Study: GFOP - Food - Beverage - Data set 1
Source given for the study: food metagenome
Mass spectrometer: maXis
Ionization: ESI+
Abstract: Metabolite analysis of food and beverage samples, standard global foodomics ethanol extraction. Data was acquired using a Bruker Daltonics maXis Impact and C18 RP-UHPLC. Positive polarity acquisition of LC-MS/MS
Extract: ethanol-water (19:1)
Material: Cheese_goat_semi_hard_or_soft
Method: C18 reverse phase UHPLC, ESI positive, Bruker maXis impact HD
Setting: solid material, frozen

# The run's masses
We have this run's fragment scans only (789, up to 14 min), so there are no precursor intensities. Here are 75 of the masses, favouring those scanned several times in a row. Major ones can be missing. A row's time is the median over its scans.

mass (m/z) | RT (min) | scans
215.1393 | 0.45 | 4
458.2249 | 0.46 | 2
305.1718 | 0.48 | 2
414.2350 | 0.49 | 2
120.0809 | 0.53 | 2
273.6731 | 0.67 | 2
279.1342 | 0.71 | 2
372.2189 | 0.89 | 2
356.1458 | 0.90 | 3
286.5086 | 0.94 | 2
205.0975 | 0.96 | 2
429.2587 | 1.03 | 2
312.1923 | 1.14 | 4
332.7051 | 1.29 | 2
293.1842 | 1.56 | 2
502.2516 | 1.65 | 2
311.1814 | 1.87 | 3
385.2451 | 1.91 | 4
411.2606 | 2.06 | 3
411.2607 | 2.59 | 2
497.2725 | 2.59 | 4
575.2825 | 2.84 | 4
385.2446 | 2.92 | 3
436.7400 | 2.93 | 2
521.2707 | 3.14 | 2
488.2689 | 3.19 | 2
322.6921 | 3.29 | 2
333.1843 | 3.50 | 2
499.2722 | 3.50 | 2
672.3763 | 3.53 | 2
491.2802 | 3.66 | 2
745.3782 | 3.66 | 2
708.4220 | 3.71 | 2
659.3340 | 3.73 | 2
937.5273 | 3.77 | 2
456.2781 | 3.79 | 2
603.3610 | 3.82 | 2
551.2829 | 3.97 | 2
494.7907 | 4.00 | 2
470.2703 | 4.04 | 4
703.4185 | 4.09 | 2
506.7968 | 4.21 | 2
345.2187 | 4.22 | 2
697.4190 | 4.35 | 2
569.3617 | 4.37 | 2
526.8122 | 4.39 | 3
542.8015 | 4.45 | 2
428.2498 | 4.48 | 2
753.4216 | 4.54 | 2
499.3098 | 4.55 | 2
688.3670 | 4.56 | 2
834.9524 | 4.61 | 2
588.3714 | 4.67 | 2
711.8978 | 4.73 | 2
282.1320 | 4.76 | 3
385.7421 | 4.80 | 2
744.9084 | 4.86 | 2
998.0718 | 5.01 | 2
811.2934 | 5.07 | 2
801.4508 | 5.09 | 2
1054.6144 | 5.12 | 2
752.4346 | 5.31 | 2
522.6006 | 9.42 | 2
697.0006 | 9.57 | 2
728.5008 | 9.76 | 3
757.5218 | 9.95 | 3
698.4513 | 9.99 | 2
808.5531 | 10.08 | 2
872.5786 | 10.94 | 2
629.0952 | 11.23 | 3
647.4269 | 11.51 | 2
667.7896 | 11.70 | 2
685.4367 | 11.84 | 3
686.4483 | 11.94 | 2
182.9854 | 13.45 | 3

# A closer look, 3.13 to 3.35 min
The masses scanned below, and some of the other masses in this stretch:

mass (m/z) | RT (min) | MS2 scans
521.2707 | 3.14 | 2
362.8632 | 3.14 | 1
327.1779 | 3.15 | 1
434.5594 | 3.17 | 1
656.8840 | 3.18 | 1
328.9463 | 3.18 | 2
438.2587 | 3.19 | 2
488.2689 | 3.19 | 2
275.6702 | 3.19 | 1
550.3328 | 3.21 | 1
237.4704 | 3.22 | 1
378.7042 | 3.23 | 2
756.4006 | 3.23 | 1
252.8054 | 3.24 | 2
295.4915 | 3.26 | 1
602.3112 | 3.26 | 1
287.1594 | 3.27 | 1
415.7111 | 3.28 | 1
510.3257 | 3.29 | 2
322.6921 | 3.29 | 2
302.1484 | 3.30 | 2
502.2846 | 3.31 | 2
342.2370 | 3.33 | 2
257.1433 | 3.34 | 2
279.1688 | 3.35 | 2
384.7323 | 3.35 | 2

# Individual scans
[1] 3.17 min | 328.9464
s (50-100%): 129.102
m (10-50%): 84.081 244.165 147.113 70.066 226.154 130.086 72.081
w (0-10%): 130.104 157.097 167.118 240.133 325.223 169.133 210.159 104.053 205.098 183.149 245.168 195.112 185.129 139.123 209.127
By mass alone: 84.081 C5H10N+, 72.081 C4H10N+, 70.066 C4H8N+.

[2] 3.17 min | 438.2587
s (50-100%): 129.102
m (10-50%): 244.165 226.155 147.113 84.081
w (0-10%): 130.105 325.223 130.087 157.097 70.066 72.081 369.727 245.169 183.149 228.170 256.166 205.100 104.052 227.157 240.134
By mass alone: 147.113 C6H15N2O2+, 84.081 C5H10N+, 72.081 C4H10N+, 70.066 C4H8N+.

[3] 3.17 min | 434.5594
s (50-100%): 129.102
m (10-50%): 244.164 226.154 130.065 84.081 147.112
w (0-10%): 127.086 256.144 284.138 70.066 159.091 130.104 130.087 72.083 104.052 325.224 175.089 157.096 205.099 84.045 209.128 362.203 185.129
By mass alone: 147.112 C6H15N2O2+, 130.065 C9H8N+, 84.081 C5H10N+, 70.066 C4H8N+.

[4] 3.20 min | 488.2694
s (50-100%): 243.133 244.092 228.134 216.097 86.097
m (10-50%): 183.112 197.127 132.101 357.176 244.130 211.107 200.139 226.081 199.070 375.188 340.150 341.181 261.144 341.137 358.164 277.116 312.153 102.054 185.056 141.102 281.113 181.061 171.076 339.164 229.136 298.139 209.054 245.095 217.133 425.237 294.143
Ion C21H38N5O8+, likely [M+H]+ of C21H37N5O8; structure open.
Fragment ions:
  375.188 C15H27N4O7+
  357.176 C15H25N4O6+
  341.181 C15H25N4O5+
  341.137 C15H21N2O7+
  340.150 C15H22N3O6+
  298.139 C13H20N3O5+
  281.113 C13H17N2O5+
  261.144 C11H21N2O5+
  244.130 C10H18N3O4+
  244.092 C9H14N3O5+
  228.134 C10H18N3O3+
  217.133 C13H17N2O+
  216.097 C8H14N3O4+
  200.139 C9H18N3O2+
  197.127 C8H15N5O+•
  185.056 C7H9N2O4+
  183.112 C7H13N5O+•
  181.061 C8H9N2O3+
  171.076 C7H11N2O3+
  141.102 C7H13N2O+
  102.054 C4H8NO2+
  86.097 C5H12N+

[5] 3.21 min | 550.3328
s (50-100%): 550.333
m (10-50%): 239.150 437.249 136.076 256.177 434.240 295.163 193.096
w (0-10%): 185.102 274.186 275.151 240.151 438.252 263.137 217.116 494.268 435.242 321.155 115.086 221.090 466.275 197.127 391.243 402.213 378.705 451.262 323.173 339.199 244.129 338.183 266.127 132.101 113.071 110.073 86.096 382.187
Ion C26H44N7O6+, likely [M+H]+ of C26H43N7O6; structure open. Class: Polypeptides.
Chance of each structure for C26H43N7O6 [M+H]+:
  CC(C)CC(NC(=O)C(Cc1ccc(O)cc1)NC(=O)C(CCCN=C(N)N)NC(=O)C(N)C(C)C)C(=O)O, p=0.25
  CCC(C)C(NC(=O)C(Cc1ccc(O)cc1)NC(=O)C(CCCNC(=N)N)NC(=O)C(N)C(C)C)C(=O)O (in silico), p=0.09
  not listed, p=0.66
Fragment ions:
  550.333 C26H44N7O6+ precursor
  437.249 C20H33N6O5+
  434.240 C21H32N5O5+
  339.199 C11H27N6O6+
  338.183 C15H24N5O4+
  323.173 C15H23N4O4+
  321.155 C15H21N4O4+
  295.163 C10H23N4O6+
  274.186 C11H24N5O3+
  256.177 C11H22N5O2+
  244.129 C10H18N3O4+
  193.096 C8H11N5O+•
  136.076 C8H10NO+
  115.086 C5H11N2O+
  113.071 C5H9N2O+

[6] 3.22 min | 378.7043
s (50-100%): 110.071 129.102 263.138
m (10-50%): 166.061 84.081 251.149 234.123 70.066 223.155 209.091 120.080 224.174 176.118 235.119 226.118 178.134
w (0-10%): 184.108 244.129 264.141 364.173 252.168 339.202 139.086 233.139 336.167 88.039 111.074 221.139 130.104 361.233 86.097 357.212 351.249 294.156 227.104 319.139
By mass alone: 120.080 C8H10N+, 110.071 C5H8N3+, 88.039 C3H6NO2+, 84.081 C5H10N+, 70.066 C4H8N+.

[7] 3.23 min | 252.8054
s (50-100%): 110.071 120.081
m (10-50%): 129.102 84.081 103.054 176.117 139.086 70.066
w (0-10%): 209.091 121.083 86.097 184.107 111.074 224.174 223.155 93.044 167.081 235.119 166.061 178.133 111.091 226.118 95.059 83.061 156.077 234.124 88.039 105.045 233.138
Unknown.

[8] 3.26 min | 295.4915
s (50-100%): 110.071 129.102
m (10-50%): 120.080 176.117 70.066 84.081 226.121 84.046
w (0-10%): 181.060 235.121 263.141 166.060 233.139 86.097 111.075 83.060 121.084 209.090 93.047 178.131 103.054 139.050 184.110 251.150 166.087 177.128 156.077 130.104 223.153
By mass alone: 86.097 C5H12N+, 84.081 C5H10N+, 83.060 C4H7N2+, 70.066 C4H8N+.

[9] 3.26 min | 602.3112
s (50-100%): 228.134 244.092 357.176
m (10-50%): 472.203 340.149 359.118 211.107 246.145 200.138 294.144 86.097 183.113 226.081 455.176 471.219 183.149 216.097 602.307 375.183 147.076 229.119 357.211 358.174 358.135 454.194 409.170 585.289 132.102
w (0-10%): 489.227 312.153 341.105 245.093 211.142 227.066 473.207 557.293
Ion C25H44N7O10+, likely [M+H]+ of C25H43N7O10; structure open. Class: Carboxylic acids and derivatives.
Fragment ions:
  585.289 C25H41N6O10+ loss of NH3
  557.293 C24H41N6O9+ loss of CH3NO
  472.203 C19H30N5O9+
  471.219 C19H31N6O8+
  455.176 C19H27N4O9+
  454.194 C19H28N5O8+
  375.183 C10H27N6O9+
  359.118 C8H19N6O10+
  341.105 C8H17N6O9+
  294.144 C14H20N3O4+
  246.145 C10H20N3O4+
  227.066 C9H11N2O5+
  216.097 C6H12N6O3+•
  211.107 C8H13N5O2+•
  183.113 C9H15N2O2+
  132.102 C6H14NO2+
  86.097 C5H12N+

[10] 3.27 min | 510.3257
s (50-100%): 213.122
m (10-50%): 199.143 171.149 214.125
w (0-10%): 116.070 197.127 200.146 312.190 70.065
Likely CC(C)C(N)C(=O)NC(C(=O)NC(C(=O)N1CCCC1C(=O)N1CCCC1C(=O)O)C(C)C)C(C)C or a close isomer (C25H43N5O6, [M+H]+). Class: Polypeptides.
Fragment ions:
  213.122 C8H15N5O2+•
  116.070 C5H10NO2+

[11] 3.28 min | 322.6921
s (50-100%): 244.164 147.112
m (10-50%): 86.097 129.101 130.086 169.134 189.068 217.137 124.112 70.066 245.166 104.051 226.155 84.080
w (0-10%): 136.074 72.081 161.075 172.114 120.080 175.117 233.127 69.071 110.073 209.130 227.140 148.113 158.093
By mass alone: 120.080 C8H10N+, 86.097 C5H12N+, 84.080 C5H10N+, 72.081 C4H10N+, 70.066 C4H8N+.

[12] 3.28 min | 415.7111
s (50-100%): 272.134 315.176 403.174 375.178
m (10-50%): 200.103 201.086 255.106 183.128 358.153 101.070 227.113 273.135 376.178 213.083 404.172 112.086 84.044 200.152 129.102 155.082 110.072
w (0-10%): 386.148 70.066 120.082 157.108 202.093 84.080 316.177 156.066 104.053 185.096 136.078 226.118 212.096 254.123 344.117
By mass alone: 157.108 C6H13N4O+, 156.066 C7H10NO3+, 120.082 C8H10N+, 112.086 C5H10N3+, 84.044 C4H6NO+.

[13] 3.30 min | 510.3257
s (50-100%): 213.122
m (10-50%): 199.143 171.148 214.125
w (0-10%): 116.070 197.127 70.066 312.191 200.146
Likely CC(C)C(N)C(=O)NC(C(=O)NC(C(=O)N1CCCC1C(=O)N1CCCC1C(=O)O)C(C)C)C(C)C or a close isomer (C25H43N5O6, [M+H]+). Class: Polypeptides.
Fragment ions:
  213.122 C8H15N5O2+•
  116.070 C5H10NO2+
  70.066 C4H8N+

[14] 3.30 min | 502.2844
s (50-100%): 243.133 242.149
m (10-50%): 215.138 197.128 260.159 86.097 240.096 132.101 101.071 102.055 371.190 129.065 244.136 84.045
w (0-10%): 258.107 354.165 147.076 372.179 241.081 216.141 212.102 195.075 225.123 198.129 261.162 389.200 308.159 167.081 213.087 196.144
Tentative composition C22H40N5O8+. A better scan would help confirm this.
Fragment ions:
  372.179 C16H26N3O7+
  354.165 C16H24N3O6+
  241.081 C10H13N2O5+
  197.128 C8H15N5O+•
  132.101 C6H14NO2+
  129.065 C5H9N2O2+
  102.055 C4H8NO2+
  101.071 C4H9N2O+
  86.097 C5H12N+
  84.045 C4H6NO+

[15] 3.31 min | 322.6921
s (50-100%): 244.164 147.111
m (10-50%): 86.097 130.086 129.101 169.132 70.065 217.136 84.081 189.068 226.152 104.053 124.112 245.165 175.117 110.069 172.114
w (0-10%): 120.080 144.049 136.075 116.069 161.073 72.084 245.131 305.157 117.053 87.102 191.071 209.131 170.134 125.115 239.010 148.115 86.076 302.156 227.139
By mass alone: 120.080 C8H10N+, 86.097 C5H12N+, 84.081 C5H10N+, 70.065 C4H8N+.

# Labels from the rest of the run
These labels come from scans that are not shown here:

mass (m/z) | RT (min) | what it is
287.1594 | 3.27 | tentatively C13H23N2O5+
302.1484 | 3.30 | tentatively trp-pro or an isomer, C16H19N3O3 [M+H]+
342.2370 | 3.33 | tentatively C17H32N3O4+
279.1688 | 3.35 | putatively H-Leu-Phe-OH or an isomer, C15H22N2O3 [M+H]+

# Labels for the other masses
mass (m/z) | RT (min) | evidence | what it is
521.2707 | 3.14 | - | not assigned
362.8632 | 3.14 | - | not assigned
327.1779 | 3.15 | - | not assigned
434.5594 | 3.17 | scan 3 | not assigned
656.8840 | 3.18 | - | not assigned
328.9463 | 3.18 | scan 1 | not assigned
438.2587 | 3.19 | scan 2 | not assigned
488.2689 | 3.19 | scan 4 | probably C21H37N5O8 [M+H]+
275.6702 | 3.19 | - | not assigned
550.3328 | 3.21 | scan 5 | probably C26H43N7O6 [M+H]+
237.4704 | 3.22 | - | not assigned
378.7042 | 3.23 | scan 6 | not assigned
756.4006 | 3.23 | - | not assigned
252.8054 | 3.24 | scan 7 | not assigned
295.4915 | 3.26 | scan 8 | not assigned
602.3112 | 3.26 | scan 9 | probably C25H43N7O10 [M+H]+
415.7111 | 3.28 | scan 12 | not assigned
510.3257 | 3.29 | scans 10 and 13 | likely CC(C)C(N)C(=O)NC(C(=O)NC(C(=O)N1CCCC1C(=O)N1CCCC1C(=O)O)C(C)C)C(C)C or an isomer, C25H43N5O6 [M+H]+
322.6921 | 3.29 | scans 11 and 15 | not assigned
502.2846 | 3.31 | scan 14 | tentatively C22H40N5O8+
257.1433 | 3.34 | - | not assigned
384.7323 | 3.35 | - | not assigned